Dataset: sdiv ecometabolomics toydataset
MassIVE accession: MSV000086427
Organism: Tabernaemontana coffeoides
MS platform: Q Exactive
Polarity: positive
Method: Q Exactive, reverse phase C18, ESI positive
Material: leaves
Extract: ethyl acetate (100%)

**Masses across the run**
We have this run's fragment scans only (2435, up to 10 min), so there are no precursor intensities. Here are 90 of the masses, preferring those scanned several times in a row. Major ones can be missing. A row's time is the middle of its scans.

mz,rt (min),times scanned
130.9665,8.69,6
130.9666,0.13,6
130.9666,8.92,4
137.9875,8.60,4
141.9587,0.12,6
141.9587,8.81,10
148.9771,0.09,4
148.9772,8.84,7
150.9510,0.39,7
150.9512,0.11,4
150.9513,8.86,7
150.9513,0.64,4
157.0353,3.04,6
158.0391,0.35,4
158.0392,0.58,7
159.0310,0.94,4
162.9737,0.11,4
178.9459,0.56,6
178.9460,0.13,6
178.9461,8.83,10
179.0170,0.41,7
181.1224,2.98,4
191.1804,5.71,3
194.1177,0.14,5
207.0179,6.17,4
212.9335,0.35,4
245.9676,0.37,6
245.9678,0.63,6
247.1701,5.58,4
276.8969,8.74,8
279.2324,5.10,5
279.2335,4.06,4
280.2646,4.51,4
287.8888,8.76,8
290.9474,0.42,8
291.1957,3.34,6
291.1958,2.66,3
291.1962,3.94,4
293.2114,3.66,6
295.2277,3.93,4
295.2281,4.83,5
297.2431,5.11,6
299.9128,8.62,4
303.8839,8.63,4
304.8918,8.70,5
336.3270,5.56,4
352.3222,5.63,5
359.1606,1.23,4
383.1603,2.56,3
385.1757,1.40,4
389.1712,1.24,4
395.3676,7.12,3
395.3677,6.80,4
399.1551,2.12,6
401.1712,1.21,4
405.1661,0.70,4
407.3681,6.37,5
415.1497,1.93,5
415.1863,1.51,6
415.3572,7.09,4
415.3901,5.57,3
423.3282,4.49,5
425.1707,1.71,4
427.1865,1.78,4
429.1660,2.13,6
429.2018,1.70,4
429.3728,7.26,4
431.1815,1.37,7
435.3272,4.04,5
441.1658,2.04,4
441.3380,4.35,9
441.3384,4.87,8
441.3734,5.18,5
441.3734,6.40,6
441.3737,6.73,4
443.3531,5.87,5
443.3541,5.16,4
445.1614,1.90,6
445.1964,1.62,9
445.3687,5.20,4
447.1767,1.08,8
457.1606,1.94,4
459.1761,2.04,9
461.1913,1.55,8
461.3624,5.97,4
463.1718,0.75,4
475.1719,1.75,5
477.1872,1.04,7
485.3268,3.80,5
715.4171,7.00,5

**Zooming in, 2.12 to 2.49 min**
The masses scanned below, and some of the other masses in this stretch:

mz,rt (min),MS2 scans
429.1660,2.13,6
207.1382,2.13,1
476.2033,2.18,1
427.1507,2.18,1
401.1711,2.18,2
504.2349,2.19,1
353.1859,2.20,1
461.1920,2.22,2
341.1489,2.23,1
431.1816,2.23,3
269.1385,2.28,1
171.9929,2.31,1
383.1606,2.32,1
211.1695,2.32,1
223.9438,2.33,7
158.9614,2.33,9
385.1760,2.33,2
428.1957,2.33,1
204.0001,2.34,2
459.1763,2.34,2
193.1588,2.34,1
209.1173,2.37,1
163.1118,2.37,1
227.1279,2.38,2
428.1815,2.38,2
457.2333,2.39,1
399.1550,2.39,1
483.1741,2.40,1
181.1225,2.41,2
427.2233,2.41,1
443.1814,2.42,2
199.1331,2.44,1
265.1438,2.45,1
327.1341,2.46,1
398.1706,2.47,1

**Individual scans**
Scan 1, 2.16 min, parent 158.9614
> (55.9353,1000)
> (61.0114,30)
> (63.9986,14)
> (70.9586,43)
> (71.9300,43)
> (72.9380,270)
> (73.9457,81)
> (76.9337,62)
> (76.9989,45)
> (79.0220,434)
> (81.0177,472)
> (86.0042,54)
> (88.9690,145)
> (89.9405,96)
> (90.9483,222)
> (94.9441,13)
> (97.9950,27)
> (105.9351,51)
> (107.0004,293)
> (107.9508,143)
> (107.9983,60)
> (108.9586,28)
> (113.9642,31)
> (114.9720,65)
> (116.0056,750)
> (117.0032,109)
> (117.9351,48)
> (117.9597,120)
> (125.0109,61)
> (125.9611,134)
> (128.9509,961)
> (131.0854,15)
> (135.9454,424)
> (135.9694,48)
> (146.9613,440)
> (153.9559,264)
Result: Likely salt cluster ion. Estimated probability 0.80.

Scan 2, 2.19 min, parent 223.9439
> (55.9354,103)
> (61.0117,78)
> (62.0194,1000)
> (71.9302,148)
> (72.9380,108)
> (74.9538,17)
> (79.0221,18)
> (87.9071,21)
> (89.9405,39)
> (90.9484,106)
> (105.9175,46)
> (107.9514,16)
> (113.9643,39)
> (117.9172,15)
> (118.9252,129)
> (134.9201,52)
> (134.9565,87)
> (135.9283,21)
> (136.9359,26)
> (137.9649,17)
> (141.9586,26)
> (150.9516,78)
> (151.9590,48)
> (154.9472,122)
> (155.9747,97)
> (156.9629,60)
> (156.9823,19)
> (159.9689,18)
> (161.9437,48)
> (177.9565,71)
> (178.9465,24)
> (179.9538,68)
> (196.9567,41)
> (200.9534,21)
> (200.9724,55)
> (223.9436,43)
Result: Likely inorganic or metal-containing ion. Estimated probability 0.80.

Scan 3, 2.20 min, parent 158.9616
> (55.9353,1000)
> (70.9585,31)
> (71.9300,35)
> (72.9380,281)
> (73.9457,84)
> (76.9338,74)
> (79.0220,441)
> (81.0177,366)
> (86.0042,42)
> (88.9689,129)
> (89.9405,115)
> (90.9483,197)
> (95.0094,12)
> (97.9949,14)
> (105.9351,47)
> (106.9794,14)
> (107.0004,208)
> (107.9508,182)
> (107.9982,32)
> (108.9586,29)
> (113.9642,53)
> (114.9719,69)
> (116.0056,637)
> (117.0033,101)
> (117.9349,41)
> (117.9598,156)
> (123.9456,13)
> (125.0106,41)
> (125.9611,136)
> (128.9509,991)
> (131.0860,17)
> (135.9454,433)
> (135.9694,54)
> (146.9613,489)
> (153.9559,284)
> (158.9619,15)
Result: Likely salt cluster ion. Estimated probability 0.80.

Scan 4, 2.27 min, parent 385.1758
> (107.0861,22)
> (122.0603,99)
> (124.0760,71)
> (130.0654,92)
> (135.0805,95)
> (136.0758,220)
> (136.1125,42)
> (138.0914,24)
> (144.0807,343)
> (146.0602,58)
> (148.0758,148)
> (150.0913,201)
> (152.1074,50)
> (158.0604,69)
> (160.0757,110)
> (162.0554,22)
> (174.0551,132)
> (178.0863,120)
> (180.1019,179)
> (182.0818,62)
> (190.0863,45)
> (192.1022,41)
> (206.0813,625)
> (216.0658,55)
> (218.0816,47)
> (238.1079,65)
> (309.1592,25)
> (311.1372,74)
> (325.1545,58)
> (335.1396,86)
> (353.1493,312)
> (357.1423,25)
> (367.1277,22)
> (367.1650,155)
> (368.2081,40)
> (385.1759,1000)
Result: Ion C21H25N2O5+, likely [M+H]+ of C21H24N2O5; structure open. Estimated probability 0.81.
Assigned peaks: 385.1759 precursor; 367.1650 C21H23N2O4+ (loss of H2O); 353.1493 C20H21N2O4+ (loss of CH4O); 335.1396 C20H19N2O3+; 325.1545 C19H21N2O3+ (loss of C2H4O2); 238.1079 C12H16NO4+; 218.0816 C12H12NO3+; 216.0658 C12H10NO3+; 206.0813 C11H12NO3+; 192.1022 C11H14NO2+; 190.0863 C11H12NO2+; 182.0818 C9H12NO3+; 180.1019 C10H14NO2+; 178.0863 C10H12NO2+; 174.0551 C10H8NO2+; 160.0757 C10H10NO+; 158.0604 C10H8NO+; 152.1074 C9H14NO+; 150.0913 C9H12NO+; 148.0758 C9H10NO+; 146.0602 C9H8NO+; 144.0807 C10H10N+; 136.1125 C9H14N+; 136.0758 C8H10NO+; 135.0805 C9H11O+; 130.0654 C9H8N+; 124.0760 C7H10NO+; 122.0603 C7H8NO+

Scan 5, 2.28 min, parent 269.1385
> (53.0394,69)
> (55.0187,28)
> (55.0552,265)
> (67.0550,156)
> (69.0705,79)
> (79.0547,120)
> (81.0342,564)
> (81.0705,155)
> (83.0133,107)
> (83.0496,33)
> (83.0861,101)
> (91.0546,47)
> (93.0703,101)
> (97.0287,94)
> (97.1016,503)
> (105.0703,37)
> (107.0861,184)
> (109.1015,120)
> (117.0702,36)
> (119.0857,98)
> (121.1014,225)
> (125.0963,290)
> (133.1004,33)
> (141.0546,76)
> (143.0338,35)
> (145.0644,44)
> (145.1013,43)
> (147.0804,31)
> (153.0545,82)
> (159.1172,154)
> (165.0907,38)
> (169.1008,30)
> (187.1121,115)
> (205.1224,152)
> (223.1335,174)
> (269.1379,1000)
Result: The ion is C14H21O5+. Estimated probability 0.97.
Assigned peaks: 269.1379 precursor; 223.1335 C13H19O3+ (loss of CH2O2); 205.1224 C13H17O2+ (loss of CH2O2 + H2O); 187.1121 C13H15O+; 169.1008 C13H13+; 165.0907 C10H13O2+; 159.1172 C12H15+; 153.0545 C8H9O3+; 147.0804 C10H11O+; 145.1013 C11H13+; 145.0644 C10H9O+; 143.0338 C6H7O4+; 141.0546 C7H9O3+; 125.0963 C8H13O+; 119.0857 C9H11+; 117.0702 C9H9+; 109.1015 C8H13+; 107.0861 C8H11+; 105.0703 C8H9+; 97.1016 C7H13+; 97.0287 C5H5O2+; 93.0703 C7H9+; 91.0546 C7H7+; 83.0861 C6H11+; 83.0496 C5H7O+; 83.0133 C4H3O2+; 81.0705 C6H9+; 81.0342 C5H5O+; 79.0547 C6H7+; 69.0705 C5H9+; 67.0550 C5H7+; 55.0552 C4H7+; 55.0187 C3H3O+; 53.0394 C4H5+

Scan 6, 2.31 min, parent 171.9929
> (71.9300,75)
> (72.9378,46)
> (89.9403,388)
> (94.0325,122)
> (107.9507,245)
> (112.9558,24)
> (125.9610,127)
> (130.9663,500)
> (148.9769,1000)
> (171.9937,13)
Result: Likely inorganic or metal-containing ion. Estimated probability 0.80.

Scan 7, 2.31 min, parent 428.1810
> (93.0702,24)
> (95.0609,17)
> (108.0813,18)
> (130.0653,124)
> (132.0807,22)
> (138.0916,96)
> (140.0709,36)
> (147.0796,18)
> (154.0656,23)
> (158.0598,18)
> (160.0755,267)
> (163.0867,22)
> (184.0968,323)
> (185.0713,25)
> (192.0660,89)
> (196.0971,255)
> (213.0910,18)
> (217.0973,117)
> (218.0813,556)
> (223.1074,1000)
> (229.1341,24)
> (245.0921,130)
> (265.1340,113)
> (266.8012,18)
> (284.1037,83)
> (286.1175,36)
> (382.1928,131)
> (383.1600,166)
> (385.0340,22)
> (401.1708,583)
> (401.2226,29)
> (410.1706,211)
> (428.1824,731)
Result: The ion is C22H26N3O6+. Estimated probability 0.96.
Assigned peaks: 428.1824 precursor; 410.1706 C22H24N3O5+ (loss of H2O); 401.1708 C21H25N2O6+ (loss of HCN); 383.1600 C21H23N2O5+ (loss of CH3NO); 284.1037 C15H14N3O3+; 265.1340 C17H17N2O+; 245.0921 C13H13N2O3+; 223.1074 C11H15N2O3+; 218.0813 C12H12NO3+; 217.0973 C12H13N2O2+; 196.0971 C10H14NO3+; 192.0660 C10H10NO3+; 184.0968 C9H14NO3+; 160.0755 C10H10NO+; 138.0916 C8H12NO+; 130.0653 C9H8N+

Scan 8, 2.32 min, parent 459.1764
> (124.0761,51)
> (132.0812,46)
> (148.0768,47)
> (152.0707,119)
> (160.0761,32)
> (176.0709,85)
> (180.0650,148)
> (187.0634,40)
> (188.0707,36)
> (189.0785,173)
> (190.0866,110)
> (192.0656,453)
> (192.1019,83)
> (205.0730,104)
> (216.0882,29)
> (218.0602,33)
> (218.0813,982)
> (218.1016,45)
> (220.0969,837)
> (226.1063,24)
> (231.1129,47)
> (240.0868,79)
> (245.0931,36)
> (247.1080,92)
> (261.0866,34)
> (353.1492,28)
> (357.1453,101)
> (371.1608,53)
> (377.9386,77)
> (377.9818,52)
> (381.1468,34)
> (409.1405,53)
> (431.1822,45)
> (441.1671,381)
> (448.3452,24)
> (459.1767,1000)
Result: Ion C23H27N2O8+, likely [M+H]+ of C23H26N2O8; structure open. Estimated probability 0.98.
Assigned peaks: 459.1767 precursor; 441.1671 C23H25N2O7+ (loss of H2O); 431.1822 C22H27N2O7+ (loss of CO); 409.1405 C22H21N2O6+; 371.1608 C20H23N2O5+ (loss of C3H4O3); 357.1453 C19H21N2O5+; 247.1080 C13H15N2O3+; 240.0868 C11H14NO5+; 231.1129 C13H15N2O2+; 220.0969 C12H14NO3+; 218.0813 C12H12NO3+; 205.0730 C8H13O6+; 192.1019 C11H14NO2+; 192.0656 C10H10NO3+; 190.0866 C11H12NO2+; 189.0785 C11H11NO2+•; 176.0709 C10H10NO2+; 152.0707 C8H10NO2+; 148.0768 C9H10NO+; 132.0812 C9H10N+; 124.0761 C7H10NO+

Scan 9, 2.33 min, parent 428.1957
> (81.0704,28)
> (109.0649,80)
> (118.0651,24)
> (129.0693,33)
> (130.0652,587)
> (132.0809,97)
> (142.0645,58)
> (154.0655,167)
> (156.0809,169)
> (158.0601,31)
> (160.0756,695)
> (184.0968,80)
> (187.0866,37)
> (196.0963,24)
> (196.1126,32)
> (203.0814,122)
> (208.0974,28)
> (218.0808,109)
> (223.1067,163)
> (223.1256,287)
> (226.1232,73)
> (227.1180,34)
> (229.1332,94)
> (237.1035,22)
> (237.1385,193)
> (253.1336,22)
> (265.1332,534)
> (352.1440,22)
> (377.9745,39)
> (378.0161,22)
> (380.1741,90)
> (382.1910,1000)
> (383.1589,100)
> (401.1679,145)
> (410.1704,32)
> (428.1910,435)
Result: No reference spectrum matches. No confident formula. Precursor loses CH2O2 to 382.1910. Low-mass fragments fit 156.0809 C11H10N+, 132.0809 C9H10N+, 130.0652 C9H8N+. Often a marker: 130.0652 (indole methylene); isomers are possible.

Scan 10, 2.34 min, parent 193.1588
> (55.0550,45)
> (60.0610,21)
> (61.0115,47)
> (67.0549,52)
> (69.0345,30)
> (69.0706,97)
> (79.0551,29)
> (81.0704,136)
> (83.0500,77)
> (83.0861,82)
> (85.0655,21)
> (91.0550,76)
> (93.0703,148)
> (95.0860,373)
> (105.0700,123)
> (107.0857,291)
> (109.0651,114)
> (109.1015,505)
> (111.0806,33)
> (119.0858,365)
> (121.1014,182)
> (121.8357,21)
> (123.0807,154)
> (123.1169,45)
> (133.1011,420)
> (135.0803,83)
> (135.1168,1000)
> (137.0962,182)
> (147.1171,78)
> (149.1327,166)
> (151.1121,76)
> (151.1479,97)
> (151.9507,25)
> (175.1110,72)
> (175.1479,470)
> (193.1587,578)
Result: The ion is C13H21O+. Estimated probability 1.00.
Assigned peaks: 193.1587 precursor; 175.1479 C13H19+ (loss of H2O); 151.1479 C11H19+ (loss of C2H2O); 151.1121 C10H15O+ (loss of C3H6); 149.1327 C11H17+ (loss of C2H4O); 147.1171 C11H15+ (loss of C2H6O); 137.0962 C9H13O+ (loss of C4H8); 135.1168 C10H15+ (loss of C3H6O); 135.0803 C9H11O+ (loss of C4H10); 133.1011 C10H13+ (loss of C3H8O); 123.1169 C9H15+ (loss of C4H6O); 123.0807 C8H11O+ (loss of C5H10); 119.0858 C9H11+ (loss of C4H10O); 109.1015 C8H13+ (loss of C5H8O); 109.0651 C7H9O+ (loss of C6H12); 107.0857 C8H11+ (loss of C5H10O); 105.0700 C8H9+ (loss of C5H12O); 95.0860 C7H11+ (loss of C6H10O); 93.0703 C7H9+; 91.0550 C7H7+; 83.0861 C6H11+; 83.0500 C5H7O+; 81.0704 C6H9+; 69.0706 C5H9+; 67.0549 C5H7+; 55.0550 C4H7+

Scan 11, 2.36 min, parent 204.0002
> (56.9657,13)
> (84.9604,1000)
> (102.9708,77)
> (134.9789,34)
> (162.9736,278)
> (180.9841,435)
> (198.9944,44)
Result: Likely inorganic or metal-containing ion. Estimated probability 0.80.

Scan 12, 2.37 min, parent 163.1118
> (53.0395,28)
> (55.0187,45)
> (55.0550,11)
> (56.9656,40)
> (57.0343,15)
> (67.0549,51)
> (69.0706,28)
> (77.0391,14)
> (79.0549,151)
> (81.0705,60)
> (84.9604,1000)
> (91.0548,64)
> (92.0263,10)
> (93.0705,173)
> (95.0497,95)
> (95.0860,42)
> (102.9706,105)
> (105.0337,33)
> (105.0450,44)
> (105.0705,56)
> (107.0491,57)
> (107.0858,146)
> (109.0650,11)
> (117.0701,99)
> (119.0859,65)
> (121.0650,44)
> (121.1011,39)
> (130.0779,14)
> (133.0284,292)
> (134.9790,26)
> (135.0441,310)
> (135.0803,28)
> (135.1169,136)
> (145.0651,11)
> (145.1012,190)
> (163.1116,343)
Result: The ion is C11H15O+.

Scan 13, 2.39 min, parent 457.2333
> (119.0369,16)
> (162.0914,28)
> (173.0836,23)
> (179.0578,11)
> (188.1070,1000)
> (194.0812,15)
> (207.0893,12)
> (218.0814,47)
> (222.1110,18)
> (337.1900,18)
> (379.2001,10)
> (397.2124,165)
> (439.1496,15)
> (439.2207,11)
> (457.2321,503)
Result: Putatively Vindoline (C25H32N2O6, [M+H]+): CCC12C=CCN3CCC4(c5ccc(OC)cc5N(C)C4C(O)(C(=O)OC)C1OC(C)=O)C32. Belongs to Alkaloids and derivatives / Plumeran-type alkaloids.
Assigned peaks: 457.2321 precursor; 397.2124 C23H29N2O4+ (loss of C2H4O2); 194.0812 C10H12NO3+; 188.1070 C12H14NO+; 162.0914 C10H12NO+

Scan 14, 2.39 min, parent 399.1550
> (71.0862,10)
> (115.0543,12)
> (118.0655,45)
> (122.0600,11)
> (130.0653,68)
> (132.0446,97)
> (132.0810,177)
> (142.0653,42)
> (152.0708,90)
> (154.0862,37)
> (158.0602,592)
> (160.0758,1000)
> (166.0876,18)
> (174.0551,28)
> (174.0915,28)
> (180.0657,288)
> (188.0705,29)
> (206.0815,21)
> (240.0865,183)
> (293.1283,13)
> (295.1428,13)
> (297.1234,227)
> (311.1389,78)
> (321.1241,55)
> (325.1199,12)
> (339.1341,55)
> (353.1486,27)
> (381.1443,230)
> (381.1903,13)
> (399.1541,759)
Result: The ion is C21H23N2O6+. Estimated probability 1.00.
Assigned peaks: 399.1541 precursor; 381.1443 C21H21N2O5+ (loss of H2O); 339.1341 C19H19N2O4+ (loss of C2H4O2); 321.1241 C19H17N2O3+ (loss of C2H6O3); 311.1389 C18H19N2O3+ (loss of C3H4O3); 297.1234 C17H17N2O3+; 240.0865 C11H14NO5+; 180.0657 C9H10NO3+; 160.0758 C10H10NO+; 158.0602 C10H8NO+; 152.0708 C8H10NO2+; 142.0653 C10H8N+; 132.0810 C9H10N+; 132.0446 C8H6NO+; 130.0653 C9H8N+; 118.0655 C8H8N+

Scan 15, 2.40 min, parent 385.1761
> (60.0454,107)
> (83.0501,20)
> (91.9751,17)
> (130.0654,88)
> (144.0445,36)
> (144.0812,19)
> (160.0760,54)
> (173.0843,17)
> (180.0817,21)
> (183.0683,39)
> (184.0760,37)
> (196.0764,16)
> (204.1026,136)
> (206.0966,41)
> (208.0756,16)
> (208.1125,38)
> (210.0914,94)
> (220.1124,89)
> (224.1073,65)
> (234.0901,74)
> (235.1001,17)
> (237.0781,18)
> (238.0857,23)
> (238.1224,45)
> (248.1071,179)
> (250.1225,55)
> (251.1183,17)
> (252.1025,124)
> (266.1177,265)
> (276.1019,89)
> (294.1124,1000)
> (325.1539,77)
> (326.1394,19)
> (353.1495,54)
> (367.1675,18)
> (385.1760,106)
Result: Ion C21H25N2O5+, likely [M+H]+ of C21H24N2O5; structure open. Estimated probability 0.96.
Assigned peaks: 385.1760 precursor; 353.1495 C20H21N2O4+ (loss of CH4O); 325.1539 C19H21N2O3+ (loss of C2H4O2); 294.1124 C18H16NO3+ (loss of C3H9NO2); 276.1019 C18H14NO2+; 266.1177 C17H16NO2+; 252.1025 C16H14NO2+; 250.1225 C17H16NO+; 248.1071 C17H14NO+; 238.1224 C16H16NO+; 224.1073 C15H14NO+; 220.1124 C16H14N+; 210.0914 C14H12NO+; 206.0966 C15H12N+; 204.1026 C12H14NO2+; 160.0760 C10H10NO+; 130.0654 C9H8N+; 60.0454 C2H6NO+

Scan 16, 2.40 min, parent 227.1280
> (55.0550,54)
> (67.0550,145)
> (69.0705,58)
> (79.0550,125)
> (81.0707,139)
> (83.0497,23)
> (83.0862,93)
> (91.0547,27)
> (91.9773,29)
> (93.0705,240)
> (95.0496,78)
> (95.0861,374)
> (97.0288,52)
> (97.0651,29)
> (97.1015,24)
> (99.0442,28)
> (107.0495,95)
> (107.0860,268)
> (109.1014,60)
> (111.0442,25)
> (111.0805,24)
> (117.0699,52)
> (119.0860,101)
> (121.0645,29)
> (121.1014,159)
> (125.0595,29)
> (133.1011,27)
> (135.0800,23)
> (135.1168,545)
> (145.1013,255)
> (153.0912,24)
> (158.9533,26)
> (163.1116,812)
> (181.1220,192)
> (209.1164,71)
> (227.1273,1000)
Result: Ion C12H19O4+, likely [M+H]+ of C12H18O4; structure open. Estimated probability 0.91.
Assigned peaks: 227.1273 precursor; 181.1220 C11H17O2+ (loss of CH2O2); 163.1116 C11H15O+ (loss of CH2O2 + H2O); 145.1013 C11H13+; 135.1168 C10H15+ (loss of C2H4O4); 119.0860 C9H11+; 117.0699 C9H9+; 109.1014 C8H13+; 107.0860 C8H11+; 107.0495 C7H7O+; 97.0288 C5H5O2+; 95.0861 C7H11+; 95.0496 C6H7O+; 93.0705 C7H9+; 83.0862 C6H11+; 81.0707 C6H9+; 79.0550 C6H7+; 69.0705 C5H9+; 67.0550 C5H7+; 55.0550 C4H7+

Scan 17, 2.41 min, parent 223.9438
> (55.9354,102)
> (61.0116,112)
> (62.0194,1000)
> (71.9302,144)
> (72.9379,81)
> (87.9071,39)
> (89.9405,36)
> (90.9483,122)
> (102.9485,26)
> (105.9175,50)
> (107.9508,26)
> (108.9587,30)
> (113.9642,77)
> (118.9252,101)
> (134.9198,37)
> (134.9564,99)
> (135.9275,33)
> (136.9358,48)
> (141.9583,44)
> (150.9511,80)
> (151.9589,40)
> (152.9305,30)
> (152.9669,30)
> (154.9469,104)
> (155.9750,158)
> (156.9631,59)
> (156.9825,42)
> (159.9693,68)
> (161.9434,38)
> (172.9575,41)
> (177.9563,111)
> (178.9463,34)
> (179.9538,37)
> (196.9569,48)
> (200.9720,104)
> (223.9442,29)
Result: Likely inorganic or metal-containing ion. Estimated probability 0.80.

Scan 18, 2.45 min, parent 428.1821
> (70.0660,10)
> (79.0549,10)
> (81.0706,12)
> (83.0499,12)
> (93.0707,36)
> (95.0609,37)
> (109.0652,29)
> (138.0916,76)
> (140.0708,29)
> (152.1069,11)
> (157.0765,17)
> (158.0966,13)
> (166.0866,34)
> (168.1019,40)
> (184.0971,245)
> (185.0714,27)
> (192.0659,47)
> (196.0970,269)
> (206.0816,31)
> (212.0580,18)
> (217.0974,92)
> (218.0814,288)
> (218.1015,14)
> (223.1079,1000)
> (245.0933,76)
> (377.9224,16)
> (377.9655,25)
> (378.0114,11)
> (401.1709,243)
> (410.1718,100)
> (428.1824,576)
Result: The ion is C22H26N3O6+. Estimated probability 0.96.
Assigned peaks: 428.1824 precursor; 410.1718 C22H24N3O5+ (loss of H2O); 401.1709 C21H25N2O6+ (loss of HCN); 245.0933 C13H13N2O3+; 223.1079 C11H15N2O3+; 218.0814 C12H12NO3+; 217.0974 C12H13N2O2+; 196.0970 C10H14NO3+; 192.0659 C10H10NO3+; 184.0971 C9H14NO3+; 138.0916 C8H12NO+

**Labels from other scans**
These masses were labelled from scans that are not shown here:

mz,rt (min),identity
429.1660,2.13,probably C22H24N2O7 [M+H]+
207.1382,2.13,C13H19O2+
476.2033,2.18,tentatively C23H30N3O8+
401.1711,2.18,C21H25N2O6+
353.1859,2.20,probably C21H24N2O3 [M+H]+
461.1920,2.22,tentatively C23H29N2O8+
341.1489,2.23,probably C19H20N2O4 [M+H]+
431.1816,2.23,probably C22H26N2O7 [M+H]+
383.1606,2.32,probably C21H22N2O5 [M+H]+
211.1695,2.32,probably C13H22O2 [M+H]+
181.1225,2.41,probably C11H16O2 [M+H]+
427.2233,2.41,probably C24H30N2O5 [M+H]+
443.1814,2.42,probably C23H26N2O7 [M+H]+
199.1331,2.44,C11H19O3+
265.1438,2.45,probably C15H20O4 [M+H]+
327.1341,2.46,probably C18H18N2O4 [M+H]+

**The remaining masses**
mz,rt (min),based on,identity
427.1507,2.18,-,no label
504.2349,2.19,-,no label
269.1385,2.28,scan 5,C14H21O5+
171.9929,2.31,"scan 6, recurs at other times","probably an inorganic or metal-containing ion (perhaps background, or a peak's tail)"
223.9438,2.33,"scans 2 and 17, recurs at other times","probably an inorganic or metal-containing ion (perhaps background, or a peak's tail)"
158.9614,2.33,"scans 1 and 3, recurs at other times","probably a salt cluster ion (perhaps background, or a peak's tail)"
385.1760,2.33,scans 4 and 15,probably C21H24N2O5 [M+H]+
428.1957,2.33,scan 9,no label
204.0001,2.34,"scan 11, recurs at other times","probably an inorganic or metal-containing ion (perhaps background, or a peak's tail)"
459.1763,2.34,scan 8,probably C23H26N2O8 [M+H]+
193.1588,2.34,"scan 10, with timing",probably [M+H-H2O]+ of the molecule that gives 211.1695 (C13H22O2)
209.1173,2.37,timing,probably [M+H-H2O]+ of the molecule that gives 227.1279 (C12H18O4)
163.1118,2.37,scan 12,probably C11H15O+
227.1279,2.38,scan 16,probably C12H18O4 [M+H]+
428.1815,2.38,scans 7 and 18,C22H26N3O6+
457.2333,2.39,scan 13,"putatively Vindoline, C25H32N2O6 [M+H]+"
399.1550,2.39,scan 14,C21H23N2O6+
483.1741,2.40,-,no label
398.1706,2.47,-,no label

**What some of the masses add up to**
- At 2.32 min, 2 masses probably come from one molecule, C13H22O2: 211.1695 [M+H]+ and 193.1588 [M+H-H2O]+.
- At 2.38 min, 2 masses probably come from one molecule, C12H18O4: 227.1279 [M+H]+ and 209.1173 [M+H-H2O]+.